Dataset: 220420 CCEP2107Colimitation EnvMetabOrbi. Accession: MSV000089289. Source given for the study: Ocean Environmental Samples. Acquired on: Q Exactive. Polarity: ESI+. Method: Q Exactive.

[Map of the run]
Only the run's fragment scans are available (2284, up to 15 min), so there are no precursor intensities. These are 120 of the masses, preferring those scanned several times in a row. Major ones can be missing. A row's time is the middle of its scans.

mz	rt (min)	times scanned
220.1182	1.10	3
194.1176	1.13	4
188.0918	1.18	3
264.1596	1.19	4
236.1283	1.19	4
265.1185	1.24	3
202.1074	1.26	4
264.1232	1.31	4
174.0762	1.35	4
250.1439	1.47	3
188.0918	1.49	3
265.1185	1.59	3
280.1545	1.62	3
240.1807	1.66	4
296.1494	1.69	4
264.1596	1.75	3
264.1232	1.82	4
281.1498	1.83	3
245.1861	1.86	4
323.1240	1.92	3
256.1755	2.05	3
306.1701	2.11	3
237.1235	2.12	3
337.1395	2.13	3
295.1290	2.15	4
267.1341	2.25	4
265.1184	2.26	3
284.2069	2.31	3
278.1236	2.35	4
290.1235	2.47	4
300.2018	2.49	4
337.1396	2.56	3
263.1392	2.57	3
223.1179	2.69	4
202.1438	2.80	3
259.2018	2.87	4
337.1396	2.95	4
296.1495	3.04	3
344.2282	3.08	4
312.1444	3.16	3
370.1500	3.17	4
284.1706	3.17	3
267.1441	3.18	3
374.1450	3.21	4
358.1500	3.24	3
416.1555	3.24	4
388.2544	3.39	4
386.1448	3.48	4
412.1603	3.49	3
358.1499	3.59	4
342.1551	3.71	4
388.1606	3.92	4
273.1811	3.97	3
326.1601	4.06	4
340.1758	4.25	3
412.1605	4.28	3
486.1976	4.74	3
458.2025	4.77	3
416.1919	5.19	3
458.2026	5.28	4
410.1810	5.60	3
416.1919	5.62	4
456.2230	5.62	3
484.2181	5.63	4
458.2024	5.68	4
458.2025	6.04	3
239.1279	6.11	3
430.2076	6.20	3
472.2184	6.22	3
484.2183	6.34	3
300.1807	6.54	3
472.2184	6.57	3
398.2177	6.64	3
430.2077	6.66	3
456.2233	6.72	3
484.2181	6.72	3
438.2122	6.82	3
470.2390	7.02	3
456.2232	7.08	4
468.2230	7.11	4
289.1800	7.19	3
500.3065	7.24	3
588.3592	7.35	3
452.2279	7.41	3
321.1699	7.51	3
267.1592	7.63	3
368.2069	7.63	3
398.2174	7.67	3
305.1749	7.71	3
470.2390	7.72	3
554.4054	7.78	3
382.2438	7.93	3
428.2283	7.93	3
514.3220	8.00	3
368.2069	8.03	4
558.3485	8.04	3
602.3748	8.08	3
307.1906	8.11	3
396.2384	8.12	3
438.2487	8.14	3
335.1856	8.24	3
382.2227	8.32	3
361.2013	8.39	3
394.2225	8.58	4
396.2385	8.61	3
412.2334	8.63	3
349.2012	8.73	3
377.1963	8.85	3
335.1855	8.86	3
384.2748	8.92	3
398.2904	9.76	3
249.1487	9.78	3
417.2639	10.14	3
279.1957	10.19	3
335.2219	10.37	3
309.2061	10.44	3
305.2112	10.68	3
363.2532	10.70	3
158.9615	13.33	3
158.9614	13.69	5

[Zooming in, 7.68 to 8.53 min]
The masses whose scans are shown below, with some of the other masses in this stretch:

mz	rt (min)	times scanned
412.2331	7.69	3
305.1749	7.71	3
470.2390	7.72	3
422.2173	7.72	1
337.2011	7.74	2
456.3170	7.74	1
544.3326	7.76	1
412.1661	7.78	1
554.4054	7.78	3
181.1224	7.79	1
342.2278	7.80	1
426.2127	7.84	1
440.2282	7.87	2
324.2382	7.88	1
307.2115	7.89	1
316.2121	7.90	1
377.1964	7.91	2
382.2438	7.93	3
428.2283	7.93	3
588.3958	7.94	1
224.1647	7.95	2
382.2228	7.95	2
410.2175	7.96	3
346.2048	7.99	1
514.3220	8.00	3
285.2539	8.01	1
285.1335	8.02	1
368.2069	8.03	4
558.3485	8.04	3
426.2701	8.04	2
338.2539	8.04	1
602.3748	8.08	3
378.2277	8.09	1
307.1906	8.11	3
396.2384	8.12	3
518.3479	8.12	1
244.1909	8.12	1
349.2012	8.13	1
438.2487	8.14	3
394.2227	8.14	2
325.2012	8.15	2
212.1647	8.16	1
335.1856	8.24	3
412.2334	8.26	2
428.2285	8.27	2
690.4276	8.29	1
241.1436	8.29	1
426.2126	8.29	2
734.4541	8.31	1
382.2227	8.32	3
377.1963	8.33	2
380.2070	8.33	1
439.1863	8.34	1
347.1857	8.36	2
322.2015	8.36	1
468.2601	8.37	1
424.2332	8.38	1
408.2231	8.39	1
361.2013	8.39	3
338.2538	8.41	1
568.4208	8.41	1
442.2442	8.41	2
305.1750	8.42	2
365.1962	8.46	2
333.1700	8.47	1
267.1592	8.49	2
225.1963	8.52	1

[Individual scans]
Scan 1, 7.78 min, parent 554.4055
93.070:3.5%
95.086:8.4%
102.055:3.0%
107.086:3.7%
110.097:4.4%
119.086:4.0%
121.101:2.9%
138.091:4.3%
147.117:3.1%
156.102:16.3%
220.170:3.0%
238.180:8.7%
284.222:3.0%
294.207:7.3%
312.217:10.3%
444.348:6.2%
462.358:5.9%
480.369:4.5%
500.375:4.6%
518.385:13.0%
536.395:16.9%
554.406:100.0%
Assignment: C31H56NO7+; most likely C31H55NO7 as [M+H]+. No structure assigned. Confidence 0.89.
Fragment ions:
  93.070 C7H9+
  95.086 C7H11+
  102.055 C4H8NO2+
  107.086 C8H11+
  110.097 C7H12N+
  119.086 C9H11+
  121.101 C9H13+
  138.091 C8H12NO+
  147.117 C11H15+
  156.102 C8H14NO2+
  220.170 C14H22NO+
  238.180 C14H24NO2+
  284.222 C16H30NO3+
  294.207 C17H28NO3+
  312.217 C17H30NO4+
  444.348 C28H46NO3+
  462.358 C28H48NO4+ loss of C3H8O3
  480.369 C28H50NO5+ loss of C3H6O2
  500.375 C31H50NO4+ loss of 3 H2O
  518.385 C31H52NO5+ loss of 2 H2O
  536.395 C31H54NO6+ loss of H2O
  554.406 precursor

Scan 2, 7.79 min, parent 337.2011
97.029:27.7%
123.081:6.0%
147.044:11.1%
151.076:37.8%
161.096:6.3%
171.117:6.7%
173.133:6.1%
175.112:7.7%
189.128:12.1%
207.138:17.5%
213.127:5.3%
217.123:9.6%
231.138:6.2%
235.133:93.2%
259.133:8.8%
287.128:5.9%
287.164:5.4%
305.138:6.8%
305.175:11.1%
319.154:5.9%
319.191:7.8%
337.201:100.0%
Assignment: The ion is C19H29O5+. Confidence 1.00.
Fragment ions:
  97.029 C5H5O2+
  123.081 C8H11O+
  147.044 C9H7O2+ loss of C10H22O3
  151.076 C9H11O2+ loss of C10H18O3
  161.096 C11H13O+ loss of C8H16O4
  171.117 C13H15+ loss of C6H14O5
  173.133 C13H17+ loss of C6H12O5
  175.112 C12H15O+ loss of C7H14O4
  189.128 C13H17O+ loss of C6H12O4
  207.138 C13H19O2+ loss of C6H10O3
  217.123 C14H17O2+ loss of C5H12O3
  231.138 C15H19O2+ loss of C4H10O3
  235.133 C14H19O3+ loss of C5H10O2
  259.133 C16H19O3+
  287.164 C18H23O3+
  305.175 C18H25O4+ loss of CH4O
  319.191 C19H27O4+ loss of H2O
  337.201 precursor

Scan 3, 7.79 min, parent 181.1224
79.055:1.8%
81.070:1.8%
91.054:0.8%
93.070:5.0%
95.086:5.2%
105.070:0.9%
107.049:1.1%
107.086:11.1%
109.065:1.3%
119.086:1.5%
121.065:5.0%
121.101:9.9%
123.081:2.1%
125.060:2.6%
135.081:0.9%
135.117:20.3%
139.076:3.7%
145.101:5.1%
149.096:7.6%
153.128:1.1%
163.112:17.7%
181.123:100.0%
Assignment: The ion is C11H17O2+. Confidence 1.00.
Fragment ions:
  79.055 C6H7+ loss of C5H10O2
  81.070 C6H9+ loss of C5H8O2
  91.054 C7H7+ loss of C4H10O2
  93.070 C7H9+ loss of C4H8O2
  95.086 C7H11+ loss of C4H6O2
  105.070 C8H9+ loss of C3H8O2
  107.049 C7H7O+ loss of C4H10O
  107.086 C8H11+ loss of C3H6O2
  109.065 C7H9O+ loss of C4H8O
  119.086 C9H11+ loss of C2H6O2
  121.065 C8H9O+ loss of C3H8O
  121.101 C9H13+ loss of C2H4O2
  123.081 C8H11O+ loss of C3H6O
  125.060 C7H9O2+ loss of C4H8
  135.081 C9H11O+ loss of C2H6O
  135.117 C10H15+ loss of CH2O2
  139.076 C8H11O2+ loss of C3H6
  145.101 C11H13+ loss of 2 H2O
  149.096 C10H13O+ loss of CH4O
  153.128 C10H17O+ loss of CO
  163.112 C11H15O+ loss of H2O
  181.123 precursor

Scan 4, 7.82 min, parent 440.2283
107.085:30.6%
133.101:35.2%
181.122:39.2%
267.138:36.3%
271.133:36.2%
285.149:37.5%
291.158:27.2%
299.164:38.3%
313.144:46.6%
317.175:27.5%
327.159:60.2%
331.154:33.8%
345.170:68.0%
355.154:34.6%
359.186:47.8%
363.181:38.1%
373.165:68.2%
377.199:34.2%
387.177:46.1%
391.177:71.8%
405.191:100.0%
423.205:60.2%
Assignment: The ion is C22H34NO8+. Confidence 1.00.
Fragment ions:
  107.085 C8H11+
  133.101 C10H13+
  181.122 C11H17O2+
  299.164 C19H23O3+
  313.144 C19H21O4+
  317.175 C19H25O4+ loss of C3H9NO4
  327.159 C20H23O4+
  331.154 C19H23O5+
  345.170 C20H25O5+
  355.154 C21H23O5+
  359.186 C21H27O5+
  363.181 C20H27O6+ loss of C2H7NO2
  373.165 C21H25O6+
  405.191 C22H29O7+ loss of H2O + NH3

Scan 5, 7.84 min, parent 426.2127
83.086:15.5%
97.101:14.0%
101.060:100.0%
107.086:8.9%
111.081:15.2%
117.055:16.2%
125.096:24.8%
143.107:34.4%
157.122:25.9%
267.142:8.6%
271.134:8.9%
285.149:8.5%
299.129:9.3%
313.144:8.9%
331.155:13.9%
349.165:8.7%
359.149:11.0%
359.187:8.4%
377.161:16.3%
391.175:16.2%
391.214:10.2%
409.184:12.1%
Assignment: C21H32NO8+; most likely C21H28O8 as [M+NH4]+. No structure assigned. Confidence 0.94.
Fragment ions:
  83.086 C6H11+
  97.101 C7H13+
  101.060 C5H9O2+
  107.086 C8H11+
  111.081 C7H11O+
  117.055 C5H9O3+
  125.096 C8H13O+
  143.107 C8H15O2+
  157.122 C9H17O2+
  285.149 C18H21O3+
  299.129 C18H19O4+
  313.144 C19H21O4+
  331.155 C19H23O5+
  349.165 C19H25O6+ loss of C2H7NO2
  359.149 C20H23O6+
  377.161 C20H25O7+
  391.175 C21H27O7+ loss of H2O + NH3

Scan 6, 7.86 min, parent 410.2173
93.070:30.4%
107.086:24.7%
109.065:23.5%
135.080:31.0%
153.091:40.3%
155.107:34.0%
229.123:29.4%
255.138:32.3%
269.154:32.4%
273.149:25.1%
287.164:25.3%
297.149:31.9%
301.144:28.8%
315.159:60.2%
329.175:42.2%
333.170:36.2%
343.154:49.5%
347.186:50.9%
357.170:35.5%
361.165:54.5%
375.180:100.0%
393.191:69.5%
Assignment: C21H32NO7+; most likely C21H28O7 as [M+NH4]+. No structure assigned. Confidence 0.92.
Fragment ions:
  93.070 C7H9+
  107.086 C8H11+
  109.065 C7H9O+
  135.080 C9H11O+
  153.091 C9H13O2+
  155.107 C9H15O2+
  229.123 C15H17O2+ loss of C6H15NO5
  269.154 C18H21O2+
  273.149 C17H21O3+ loss of C4H11NO4
  287.164 C18H23O3+ loss of C3H9NO4
  297.149 C19H21O3+
  301.144 C18H21O4+
  315.159 C19H23O4+
  329.175 C20H25O4+
  333.170 C19H25O5+ loss of C2H7NO2
  343.154 C20H23O5+
  347.186 C20H27O5+ loss of CH5NO2
  357.170 C21H25O5+ loss of 2 H2O + NH3
  361.165 C20H25O6+
  375.180 C21H27O6+ loss of H2O + NH3
  393.191 C21H29O7+ loss of NH3

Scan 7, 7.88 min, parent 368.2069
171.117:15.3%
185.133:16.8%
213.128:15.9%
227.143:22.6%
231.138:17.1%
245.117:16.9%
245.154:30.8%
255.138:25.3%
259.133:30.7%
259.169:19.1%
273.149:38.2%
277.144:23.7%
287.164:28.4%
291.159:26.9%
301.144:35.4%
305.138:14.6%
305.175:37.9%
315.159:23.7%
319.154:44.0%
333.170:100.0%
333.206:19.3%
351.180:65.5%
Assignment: The ion is C19H30NO6+. Confidence 1.00.
Fragment ions:
  171.117 C13H15+ loss of C6H15NO6
  185.133 C14H17+ loss of C5H13NO6
  227.143 C16H19O+
  231.138 C15H19O2+ loss of C4H11NO4
  245.154 C16H21O2+ loss of C3H9NO4
  255.138 C17H19O2+
  259.133 C16H19O3+
  259.169 C17H23O2+ loss of C2H7NO4
  273.149 C17H21O3+
  277.144 C16H21O4+ loss of C3H9NO2
  287.164 C18H23O3+
  291.159 C17H23O4+ loss of C2H7NO2
  301.144 C18H21O4+
  305.138 C17H21O5+
  305.175 C18H25O4+ loss of CH5NO2
  315.159 C19H23O4+ loss of 2 H2O + NH3
  319.154 C18H23O5+
  333.170 C19H25O5+ loss of H2O + NH3
  351.180 C19H27O6+ loss of NH3

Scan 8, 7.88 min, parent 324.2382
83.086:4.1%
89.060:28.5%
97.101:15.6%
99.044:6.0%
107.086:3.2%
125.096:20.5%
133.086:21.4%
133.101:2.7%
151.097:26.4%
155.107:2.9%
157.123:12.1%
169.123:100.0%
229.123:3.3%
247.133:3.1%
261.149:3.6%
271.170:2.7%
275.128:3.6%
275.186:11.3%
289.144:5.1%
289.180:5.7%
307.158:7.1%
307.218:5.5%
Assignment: C15H34NO6+; most likely C15H30O6 as [M+NH4]+. No structure assigned. Confidence 1.00. Likely class: Fatty Acyls.
Fragment ions:
  83.086 C6H11+
  89.060 C4H9O2+
  97.101 C7H13+
  99.044 C5H7O2+
  125.096 C8H13O+
  133.086 C6H13O3+ loss of C9H21NO3
  151.097 C6H15O4+ loss of C9H19NO2
  157.123 C9H17O2+
  169.123 C10H17O2+
  275.186 C14H27O5+

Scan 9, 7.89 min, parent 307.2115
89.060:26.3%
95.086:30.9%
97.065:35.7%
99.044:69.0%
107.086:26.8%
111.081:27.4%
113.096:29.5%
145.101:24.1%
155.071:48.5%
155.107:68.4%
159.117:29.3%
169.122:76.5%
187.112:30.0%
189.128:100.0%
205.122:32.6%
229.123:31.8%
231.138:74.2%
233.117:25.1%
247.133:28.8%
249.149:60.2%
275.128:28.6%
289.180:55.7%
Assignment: Appears at about the same time as scan 8, and the two masses fit one molecule, C15H30O6, as [M+NH4]+ there and [M+H]+ here. So this ion is probably C15H31O6+.
Fragment ions:
  89.060 C4H9O2+
  95.086 C7H11+
  97.065 C6H9O+
  99.044 C5H7O2+
  107.086 C8H11+
  111.081 C7H11O+
  113.096 C7H13O+ loss of C8H18O5
  145.101 C11H13+
  155.071 C8H11O3+
  155.107 C9H15O2+
  159.117 C12H15+
  189.128 C13H17O+
  205.122 C13H17O2+

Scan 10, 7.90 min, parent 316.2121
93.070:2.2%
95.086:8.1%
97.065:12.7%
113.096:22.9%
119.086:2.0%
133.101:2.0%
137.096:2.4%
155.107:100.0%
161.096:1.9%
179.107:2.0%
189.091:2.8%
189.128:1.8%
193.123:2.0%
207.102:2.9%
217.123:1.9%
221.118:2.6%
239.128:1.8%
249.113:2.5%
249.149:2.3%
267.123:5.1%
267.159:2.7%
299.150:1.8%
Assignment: C16H30NO5+; most likely C16H26O5 as [M+NH4]+. No structure assigned. Confidence 0.94.
Fragment ions:
  95.086 C7H11+
  97.065 C6H9O+
  113.096 C7H13O+
  155.107 C9H15O2+ loss of C7H15NO3

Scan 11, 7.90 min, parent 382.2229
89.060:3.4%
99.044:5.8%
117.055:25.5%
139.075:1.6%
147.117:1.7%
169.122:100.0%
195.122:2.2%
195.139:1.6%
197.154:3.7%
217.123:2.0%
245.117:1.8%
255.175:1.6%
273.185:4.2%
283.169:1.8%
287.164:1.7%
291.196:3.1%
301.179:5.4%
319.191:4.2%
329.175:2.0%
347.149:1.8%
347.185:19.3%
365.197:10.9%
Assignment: C20H32NO6+; most likely C20H28O6 as [M+NH4]+. No structure assigned. Confidence 0.99.
Fragment ions:
  99.044 C5H7O2+
  117.055 C5H9O3+
  169.122 C10H17O2+
  273.185 C18H25O2+ loss of C2H7NO4
  301.179 C19H25O3+
  319.191 C19H27O4+ loss of CH5NO2
  347.185 C20H27O5+ loss of H2O + NH3
  365.197 C20H29O6+ loss of NH3

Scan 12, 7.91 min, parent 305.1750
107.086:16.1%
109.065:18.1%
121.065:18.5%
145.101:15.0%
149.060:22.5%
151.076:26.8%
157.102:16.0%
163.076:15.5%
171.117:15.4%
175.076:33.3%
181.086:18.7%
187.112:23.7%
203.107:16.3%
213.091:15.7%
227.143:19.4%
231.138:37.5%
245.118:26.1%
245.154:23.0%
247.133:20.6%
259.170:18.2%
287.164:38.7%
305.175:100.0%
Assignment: The ion is C18H25O4+. Confidence 1.00.
Fragment ions:
  107.086 C8H11+ loss of C10H14O4
  109.065 C7H9O+ loss of C11H16O3
  121.065 C8H9O+ loss of C10H16O3
  145.101 C11H13+ loss of C7H12O4
  149.060 C9H9O2+ loss of C9H16O2
  151.076 C9H11O2+ loss of C9H14O2
  157.102 C12H13+ loss of C6H12O4
  163.076 C10H11O2+ loss of C8H14O2
  171.117 C13H15+ loss of C5H10O4
  175.076 C11H11O2+ loss of C7H14O2
  181.086 C10H13O3+ loss of C8H12O
  187.112 C13H15O+ loss of C5H10O3
  203.107 C13H15O2+ loss of C5H10O2
  227.143 C16H19O+ loss of C2H6O3
  231.138 C15H19O2+ loss of C3H6O2
  245.118 C15H17O3+ loss of C3H8O
  245.154 C16H21O2+ loss of C2H4O2
  247.133 C15H19O3+ loss of C3H6O
  259.170 C17H23O2+ loss of CH2O2
  287.164 C18H23O3+ loss of H2O
  305.175 precursor

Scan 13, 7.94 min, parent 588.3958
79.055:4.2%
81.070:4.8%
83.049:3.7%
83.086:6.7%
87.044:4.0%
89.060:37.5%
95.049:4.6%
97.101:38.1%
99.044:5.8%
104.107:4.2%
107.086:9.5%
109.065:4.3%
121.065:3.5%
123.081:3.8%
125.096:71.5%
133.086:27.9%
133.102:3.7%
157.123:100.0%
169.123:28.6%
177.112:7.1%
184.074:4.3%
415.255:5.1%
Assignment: C27H58NO12+; most likely C27H54O12 as [M+NH4]+. No structure assigned. Confidence 0.97.
Fragment ions:
  79.055 C6H7+
  81.070 C6H9+
  83.086 C6H11+
  89.060 C4H9O2+
  95.049 C6H7O+
  97.101 C7H13+
  99.044 C5H7O2+
  107.086 C8H11+
  109.065 C7H9O+
  125.096 C8H13O+
  133.086 C6H13O3+
  157.123 C9H17O2+
  169.123 C10H17O2+
  177.112 C8H17O4+
  415.255 C18H39O10+ loss of C9H19NO2

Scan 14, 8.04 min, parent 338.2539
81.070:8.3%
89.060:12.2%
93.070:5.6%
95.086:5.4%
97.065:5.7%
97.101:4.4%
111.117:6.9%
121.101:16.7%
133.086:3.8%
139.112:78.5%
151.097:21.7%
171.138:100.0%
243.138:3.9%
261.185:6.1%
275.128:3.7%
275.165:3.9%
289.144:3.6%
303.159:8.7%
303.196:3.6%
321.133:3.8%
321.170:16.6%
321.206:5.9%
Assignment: C16H36NO6+; most likely C16H32O6 as [M+NH4]+. No structure assigned. Confidence 0.99.
Fragment ions:
  81.070 C6H9+
  89.060 C4H9O2+
  93.070 C7H9+
  95.086 C7H11+
  97.065 C6H9O+
  97.101 C7H13+
  111.117 C8H15+
  121.101 C9H13+
  139.112 C9H15O+
  151.097 C6H15O4+ loss of C10H21NO2
  171.138 C10H19O2+

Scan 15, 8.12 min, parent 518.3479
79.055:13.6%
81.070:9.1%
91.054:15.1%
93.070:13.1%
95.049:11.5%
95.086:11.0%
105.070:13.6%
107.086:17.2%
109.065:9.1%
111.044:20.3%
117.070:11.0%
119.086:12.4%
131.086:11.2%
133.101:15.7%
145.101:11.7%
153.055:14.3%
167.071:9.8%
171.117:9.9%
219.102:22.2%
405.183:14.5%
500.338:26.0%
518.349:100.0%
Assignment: The ion is C30H48NO6+. Confidence 0.98.
Fragment ions:
  79.055 C6H7+
  81.070 C6H9+
  91.054 C7H7+
  93.070 C7H9+
  95.049 C6H7O+
  95.086 C7H11+
  105.070 C8H9+
  107.086 C8H11+
  109.065 C7H9O+
  111.044 C6H7O2+
  117.070 C9H9+
  119.086 C9H11+
  131.086 C10H11+
  133.101 C10H13+
  145.101 C11H13+
  153.055 C8H9O3+
  167.071 C9H11O3+
  171.117 C13H15+
  219.102 C13H15O3+
  500.338 C30H46NO5+ loss of H2O
  518.349 precursor

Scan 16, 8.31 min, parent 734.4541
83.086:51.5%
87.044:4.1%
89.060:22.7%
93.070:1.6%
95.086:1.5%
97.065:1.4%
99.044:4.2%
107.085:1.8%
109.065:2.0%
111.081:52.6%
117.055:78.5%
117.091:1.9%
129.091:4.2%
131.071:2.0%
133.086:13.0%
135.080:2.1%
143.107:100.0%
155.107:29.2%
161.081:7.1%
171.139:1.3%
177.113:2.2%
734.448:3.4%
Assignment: Tentative formulas, best first: C33H68NO16+, score 0.57. If right, neutral C33H64O16, [M+NH4]+. If C33H68NO16+: fragments: 161.081 C7H13O4+, 155.107 C9H15O2+, 143.107 C8H15O2+, 133.086 C6H13O3+, 129.091 C7H13O2+, 117.055 C5H9O3+, 111.081 C7H11O+, 99.044 C5H7O2+, 89.060 C4H9O2+, 87.044 C4H7O2+, 83.086 C6H11+.

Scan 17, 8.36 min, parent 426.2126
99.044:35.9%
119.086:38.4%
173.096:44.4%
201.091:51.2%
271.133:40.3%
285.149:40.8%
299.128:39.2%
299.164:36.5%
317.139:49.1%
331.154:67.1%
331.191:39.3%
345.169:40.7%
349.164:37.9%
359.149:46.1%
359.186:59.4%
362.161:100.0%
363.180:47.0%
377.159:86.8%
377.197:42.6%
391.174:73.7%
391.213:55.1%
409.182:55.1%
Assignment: The ion is C21H32NO8+. Confidence 1.00.
Fragment ions:
  99.044 C5H7O2+
  119.086 C9H11+
  173.096 C12H13O+
  201.091 C13H13O2+
  285.149 C18H21O3+
  299.128 C18H19O4+
  299.164 C19H23O3+
  317.139 C18H21O5+
  331.154 C19H23O5+
  331.191 C20H27O4+ loss of CH5NO4
  345.169 C20H25O5+
  349.164 C19H25O6+ loss of C2H7NO2
  359.149 C20H23O6+
  362.161 C19H24NO6+
  363.180 C20H27O6+ loss of CH5NO2
  377.159 C20H25O7+
  391.174 C21H27O7+ loss of H2O + NH3

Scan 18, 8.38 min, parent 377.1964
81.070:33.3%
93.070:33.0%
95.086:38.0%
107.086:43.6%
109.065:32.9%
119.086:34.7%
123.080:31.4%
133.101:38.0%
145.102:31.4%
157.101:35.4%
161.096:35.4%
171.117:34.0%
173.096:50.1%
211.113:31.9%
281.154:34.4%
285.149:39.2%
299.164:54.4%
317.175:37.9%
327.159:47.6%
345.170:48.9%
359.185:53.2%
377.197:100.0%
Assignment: The ion is C21H29O6+. Confidence 1.00.
Fragment ions:
  81.070 C6H9+
  93.070 C7H9+
  95.086 C7H11+
  107.086 C8H11+
  109.065 C7H9O+
  119.086 C9H11+
  123.080 C8H11O+
  133.101 C10H13+
  145.102 C11H13+
  157.101 C12H13+
  161.096 C11H13O+
  171.117 C13H15+
  173.096 C12H13O+
  211.113 C15H15O+ loss of C6H14O5
  281.154 C19H21O2+
  285.149 C18H21O3+ loss of C3H8O3
  299.164 C19H23O3+ loss of C2H6O3
  317.175 C19H25O4+ loss of C2H4O2
  327.159 C20H23O4+
  345.170 C20H25O5+ loss of CH4O
  359.185 C21H27O5+ loss of H2O
  377.197 precursor

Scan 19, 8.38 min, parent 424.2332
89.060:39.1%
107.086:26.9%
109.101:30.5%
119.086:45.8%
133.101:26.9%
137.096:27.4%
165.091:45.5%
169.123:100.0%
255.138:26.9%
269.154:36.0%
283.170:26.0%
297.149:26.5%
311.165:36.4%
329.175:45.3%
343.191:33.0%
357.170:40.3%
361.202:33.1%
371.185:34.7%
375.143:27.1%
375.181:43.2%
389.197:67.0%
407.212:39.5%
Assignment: C22H34NO7+; most likely C22H30O7 as [M+NH4]+. No structure assigned. Confidence 0.99. Likely class: Prenol lipids.
Fragment ions:
  89.060 C4H9O2+
  107.086 C8H11+
  109.101 C8H13+
  119.086 C9H11+
  133.101 C10H13+
  137.096 C9H13O+
  165.091 C10H13O2+
  169.123 C10H17O2+
  283.170 C19H23O2+
  297.149 C19H21O3+
  311.165 C20H23O3+
  329.175 C20H25O4+
  343.191 C21H27O4+
  357.170 C21H25O5+
  361.202 C21H29O5+ loss of CH5NO2
  371.185 C22H27O5+ loss of 2 H2O + NH3
  375.181 C21H27O6+
  389.197 C22H29O6+ loss of H2O + NH3

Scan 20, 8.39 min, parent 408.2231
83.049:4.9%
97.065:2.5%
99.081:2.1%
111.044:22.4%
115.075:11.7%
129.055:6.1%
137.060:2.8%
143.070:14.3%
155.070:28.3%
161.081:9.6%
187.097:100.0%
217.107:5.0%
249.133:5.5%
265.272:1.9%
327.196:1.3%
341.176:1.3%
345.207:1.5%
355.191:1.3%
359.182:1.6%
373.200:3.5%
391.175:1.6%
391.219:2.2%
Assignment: C18H34NO9+; most likely C18H30O9 as [M+NH4]+. No structure assigned. Confidence 0.99. Likely class: Carboxylic acids and derivatives.
Fragment ions:
  83.049 C5H7O+
  111.044 C6H7O2+
  115.075 C6H11O2+
  129.055 C6H9O3+
  143.070 C7H11O3+
  155.070 C8H11O3+
  161.081 C7H13O4+
  187.097 C9H15O4+
  217.107 C10H17O5+ loss of C8H17NO4
  249.133 C11H21O6+ loss of C7H13NO3
Structure candidates for C18H30O9 [M+NH4]+, most likely first:
  0.16 COC(=O)CCCCC(=O)OCCOCCOC(=O)CCCCC(=O)OC (in silico)
  0.05 CCCC(C(=O)OC)C(=O)OCCOCCOC(=O)C(CCC)C(=O)OC
  0.05 COC(=O)C(C(=O)OCCOCCOC(=O)C(C(=O)OC)C(C)C)C(C)C
  0.74 not listed

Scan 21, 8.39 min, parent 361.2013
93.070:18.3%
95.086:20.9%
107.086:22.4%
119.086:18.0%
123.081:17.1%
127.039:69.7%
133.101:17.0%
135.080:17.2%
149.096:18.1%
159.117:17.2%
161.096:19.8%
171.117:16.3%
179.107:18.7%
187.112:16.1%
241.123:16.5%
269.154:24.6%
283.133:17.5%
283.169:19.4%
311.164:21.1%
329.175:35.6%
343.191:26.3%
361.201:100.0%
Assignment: The ion is C21H29O5+. Confidence 1.00.
Fragment ions:
  93.070 C7H9+
  95.086 C7H11+
  107.086 C8H11+
  119.086 C9H11+
  123.081 C8H11O+
  127.039 C6H7O3+
  133.101 C10H13+
  135.080 C9H11O+
  149.096 C10H13O+
  159.117 C12H15+
  161.096 C11H13O+
  171.117 C13H15+ loss of C8H14O5
  179.107 C11H15O2+ loss of C10H14O3
  187.112 C13H15O+ loss of C8H14O4
  241.123 C16H17O2+ loss of C5H12O3
  269.154 C18H21O2+ loss of C3H8O3
  283.133 C18H19O3+
  283.169 C19H23O2+ loss of C2H6O3
  311.164 C20H23O3+
  329.175 C20H25O4+ loss of CH4O
  343.191 C21H27O4+ loss of H2O
  361.201 precursor

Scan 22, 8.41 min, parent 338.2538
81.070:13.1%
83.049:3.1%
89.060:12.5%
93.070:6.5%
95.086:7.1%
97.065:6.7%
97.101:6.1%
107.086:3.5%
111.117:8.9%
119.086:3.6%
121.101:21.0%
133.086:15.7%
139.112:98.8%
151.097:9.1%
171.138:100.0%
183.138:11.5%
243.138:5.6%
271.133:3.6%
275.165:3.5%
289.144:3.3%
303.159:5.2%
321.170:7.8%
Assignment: C16H36NO6+; most likely C16H32O6 as [M+NH4]+. No structure assigned. Confidence 0.99.
Fragment ions:
  81.070 C6H9+
  89.060 C4H9O2+
  93.070 C7H9+
  95.086 C7H11+
  97.065 C6H9O+
  97.101 C7H13+
  111.117 C8H15+
  121.101 C9H13+
  133.086 C6H13O3+
  139.112 C9H15O+
  151.097 C6H15O4+ loss of C10H21NO2
  171.138 C10H19O2+
  183.138 C11H19O2+

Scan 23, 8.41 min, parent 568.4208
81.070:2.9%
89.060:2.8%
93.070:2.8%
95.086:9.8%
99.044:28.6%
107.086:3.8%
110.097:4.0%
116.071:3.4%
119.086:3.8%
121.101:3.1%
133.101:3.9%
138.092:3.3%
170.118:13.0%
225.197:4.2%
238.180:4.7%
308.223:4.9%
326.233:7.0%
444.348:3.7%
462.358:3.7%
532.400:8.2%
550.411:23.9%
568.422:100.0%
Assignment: The ion is C32H58NO7+. Confidence 0.99.
Fragment ions:
  81.070 C6H9+
  93.070 C7H9+
  95.086 C7H11+
  99.044 C5H7O2+
  107.086 C8H11+
  110.097 C7H12N+
  116.071 C5H10NO2+
  119.086 C9H11+
  121.101 C9H13+
  133.101 C10H13+
  138.092 C8H12NO+
  170.118 C9H16NO2+
  238.180 C14H24NO2+
  308.223 C18H30NO3+
  326.233 C18H32NO4+
  462.358 C28H48NO4+ loss of C4H10O3
  532.400 C32H54NO5+ loss of 2 H2O
  550.411 C32H56NO6+ loss of H2O
  568.422 precursor

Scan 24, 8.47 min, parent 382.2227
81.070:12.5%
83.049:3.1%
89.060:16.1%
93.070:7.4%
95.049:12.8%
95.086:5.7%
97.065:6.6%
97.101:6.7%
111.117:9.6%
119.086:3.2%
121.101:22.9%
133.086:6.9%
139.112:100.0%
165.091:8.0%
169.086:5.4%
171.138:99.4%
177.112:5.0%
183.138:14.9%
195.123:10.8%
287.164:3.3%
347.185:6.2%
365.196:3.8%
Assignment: C20H32NO6+; most likely C20H28O6 as [M+NH4]+. No structure assigned. Confidence 0.98.
Fragment ions:
  81.070 C6H9+
  89.060 C4H9O2+
  93.070 C7H9+
  95.049 C6H7O+
  95.086 C7H11+
  97.065 C6H9O+
  97.101 C7H13+
  111.117 C8H15+
  121.101 C9H13+
  133.086 C6H13O3+
  139.112 C9H15O+
  165.091 C10H13O2+
  169.086 C9H13O3+
  171.138 C10H19O2+
  177.112 C8H17O4+
  183.138 C11H19O2+ loss of C9H13NO4
  195.123 C8H19O5+ loss of C12H13NO
  347.185 C20H27O5+ loss of H2O + NH3

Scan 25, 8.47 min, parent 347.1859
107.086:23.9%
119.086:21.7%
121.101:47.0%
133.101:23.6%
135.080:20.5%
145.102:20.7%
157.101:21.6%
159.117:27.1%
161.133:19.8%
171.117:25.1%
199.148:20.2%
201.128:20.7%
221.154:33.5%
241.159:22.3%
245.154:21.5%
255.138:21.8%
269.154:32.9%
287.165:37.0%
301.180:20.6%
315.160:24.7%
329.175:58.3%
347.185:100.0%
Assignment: The ion is C20H27O5+. Confidence 1.00.
Fragment ions:
  107.086 C8H11+
  119.086 C9H11+
  121.101 C9H13+
  133.101 C10H13+
  135.080 C9H11O+
  145.102 C11H13+
  157.101 C12H13+ loss of C8H14O5
  159.117 C12H15+ loss of C8H12O5
  161.133 C12H17+ loss of C8H10O5
  171.117 C13H15+ loss of C7H12O5
  199.148 C15H19+ loss of C5H8O5
  201.128 C14H17O+ loss of C6H10O4
  221.154 C14H21O2+ loss of C6H6O3
  241.159 C17H21O+ loss of C3H6O4
  245.154 C16H21O2+ loss of C4H6O3
  255.138 C17H19O2+ loss of C3H8O3
  269.154 C18H21O2+ loss of C2H6O3
  287.165 C18H23O3+ loss of C2H4O2
  301.180 C19H25O3+ loss of CH2O2
  315.160 C19H23O4+ loss of CH4O
  329.175 C20H25O4+ loss of H2O
  347.185 precursor

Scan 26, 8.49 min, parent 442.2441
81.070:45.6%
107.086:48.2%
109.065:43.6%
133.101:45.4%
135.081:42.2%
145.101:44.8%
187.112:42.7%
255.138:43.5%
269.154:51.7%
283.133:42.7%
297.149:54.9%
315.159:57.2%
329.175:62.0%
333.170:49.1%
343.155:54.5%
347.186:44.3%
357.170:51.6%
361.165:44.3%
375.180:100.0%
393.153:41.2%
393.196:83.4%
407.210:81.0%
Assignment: C22H36NO8+; most likely C22H32O8 as [M+NH4]+. No structure assigned. Confidence 0.97.
Fragment ions:
  81.070 C6H9+
  107.086 C8H11+
  109.065 C7H9O+
  133.101 C10H13+
  135.081 C9H11O+
  145.101 C11H13+
  187.112 C13H15O+
  297.149 C19H21O3+
  315.159 C19H23O4+
  329.175 C20H25O4+
  333.170 C19H25O5+
  343.155 C20H23O5+
  347.186 C20H27O5+
  357.170 C21H25O5+
  361.165 C20H25O6+
  375.180 C21H27O6+

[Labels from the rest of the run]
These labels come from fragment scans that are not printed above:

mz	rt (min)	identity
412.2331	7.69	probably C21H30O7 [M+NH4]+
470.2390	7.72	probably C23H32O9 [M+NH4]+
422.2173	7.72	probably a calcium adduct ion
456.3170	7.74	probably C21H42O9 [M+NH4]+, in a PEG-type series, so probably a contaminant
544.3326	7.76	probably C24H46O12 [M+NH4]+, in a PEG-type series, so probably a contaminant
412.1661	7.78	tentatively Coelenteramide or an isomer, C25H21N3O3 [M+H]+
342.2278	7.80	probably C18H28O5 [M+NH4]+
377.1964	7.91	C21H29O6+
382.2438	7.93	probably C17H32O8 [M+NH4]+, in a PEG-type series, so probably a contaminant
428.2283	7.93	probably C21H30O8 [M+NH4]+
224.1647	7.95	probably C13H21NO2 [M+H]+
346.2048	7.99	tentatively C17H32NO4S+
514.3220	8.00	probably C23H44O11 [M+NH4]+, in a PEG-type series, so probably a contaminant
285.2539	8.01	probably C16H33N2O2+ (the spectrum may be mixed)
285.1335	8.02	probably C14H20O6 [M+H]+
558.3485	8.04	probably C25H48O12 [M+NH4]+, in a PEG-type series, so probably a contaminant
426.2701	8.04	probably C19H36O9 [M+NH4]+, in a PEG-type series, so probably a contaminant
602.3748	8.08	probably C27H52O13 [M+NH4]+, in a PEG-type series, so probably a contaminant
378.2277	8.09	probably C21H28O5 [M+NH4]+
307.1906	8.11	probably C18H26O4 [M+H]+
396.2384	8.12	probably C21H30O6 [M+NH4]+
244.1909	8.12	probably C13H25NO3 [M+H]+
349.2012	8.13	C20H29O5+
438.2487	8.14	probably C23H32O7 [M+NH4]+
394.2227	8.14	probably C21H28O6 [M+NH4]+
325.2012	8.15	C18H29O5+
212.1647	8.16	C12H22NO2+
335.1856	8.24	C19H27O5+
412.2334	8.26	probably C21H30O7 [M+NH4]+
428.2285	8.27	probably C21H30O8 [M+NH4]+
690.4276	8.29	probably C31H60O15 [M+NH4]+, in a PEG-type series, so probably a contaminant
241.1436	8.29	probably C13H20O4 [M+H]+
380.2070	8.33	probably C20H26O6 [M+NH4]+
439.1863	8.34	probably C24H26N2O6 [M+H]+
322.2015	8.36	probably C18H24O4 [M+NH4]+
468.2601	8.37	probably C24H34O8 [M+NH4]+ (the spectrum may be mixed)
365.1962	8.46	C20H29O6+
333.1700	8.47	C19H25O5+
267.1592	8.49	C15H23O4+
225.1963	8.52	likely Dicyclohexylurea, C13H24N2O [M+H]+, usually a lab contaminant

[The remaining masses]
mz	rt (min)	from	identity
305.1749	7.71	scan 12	C18H25O4+
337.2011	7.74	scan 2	C19H29O5+
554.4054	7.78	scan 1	probably C31H55NO7 [M+H]+
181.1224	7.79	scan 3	C11H17O2+
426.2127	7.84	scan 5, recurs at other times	probably C21H28O8 [M+NH4]+ (perhaps background, or a peak's tail)
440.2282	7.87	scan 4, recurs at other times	C22H34NO8+ (perhaps background, or a peak's tail)
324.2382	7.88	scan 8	probably C15H30O6 [M+NH4]+, in a PEG-type series, so probably a contaminant
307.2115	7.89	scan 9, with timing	probably [M+H]+ of the molecule that gives 324.2382 (C15H30O6), in a PEG-type series, so probably a contaminant
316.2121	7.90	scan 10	probably C16H26O5 [M+NH4]+
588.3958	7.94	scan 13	probably C27H54O12 [M+NH4]+, in a PEG-type series, so probably a contaminant
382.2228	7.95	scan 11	probably C20H28O6 [M+NH4]+
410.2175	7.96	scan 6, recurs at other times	probably C21H28O7 [M+NH4]+ (perhaps background, or a peak's tail)
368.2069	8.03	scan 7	C19H30NO6+
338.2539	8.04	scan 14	probably C16H32O6 [M+NH4]+
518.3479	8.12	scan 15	C30H48NO6+
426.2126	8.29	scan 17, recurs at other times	C21H32NO8+ (perhaps background, or a peak's tail)
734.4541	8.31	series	probably an ethoxylated polymer, one of a series with steps of C2H4O
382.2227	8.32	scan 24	probably C20H28O6 [M+NH4]+
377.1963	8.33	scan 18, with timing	probably [M+H-H2O]+ of the molecule that gives 412.2334 (C21H30O7)
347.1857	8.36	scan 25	C20H27O5+
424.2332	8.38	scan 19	probably C22H30O7 [M+NH4]+
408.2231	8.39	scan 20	probably C18H30O9 [M+NH4]+
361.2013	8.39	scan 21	C21H29O5+
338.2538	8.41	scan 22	probably C16H32O6 [M+NH4]+
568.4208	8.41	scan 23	C32H58NO7+
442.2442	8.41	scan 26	probably C22H32O8 [M+NH4]+
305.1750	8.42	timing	probably [M+H]+ of the molecule that gives 322.2015 (C18H24O4)

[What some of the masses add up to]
- At 7.88 min, 2 masses probably come from one molecule, C15H30O6, in a PEG-type series, so probably a contaminant: 324.2382 [M+NH4]+ and 307.2115 [M+H]+.
- At 8.26 min, 2 masses probably come from one molecule, C21H30O7: 412.2334 [M+NH4]+ and 377.1963 [M+H-H2O]+.
- At 8.36 min, 2 masses probably come from one molecule, C18H24O4: 322.2015 [M+NH4]+ and 305.1750 [M+H]+.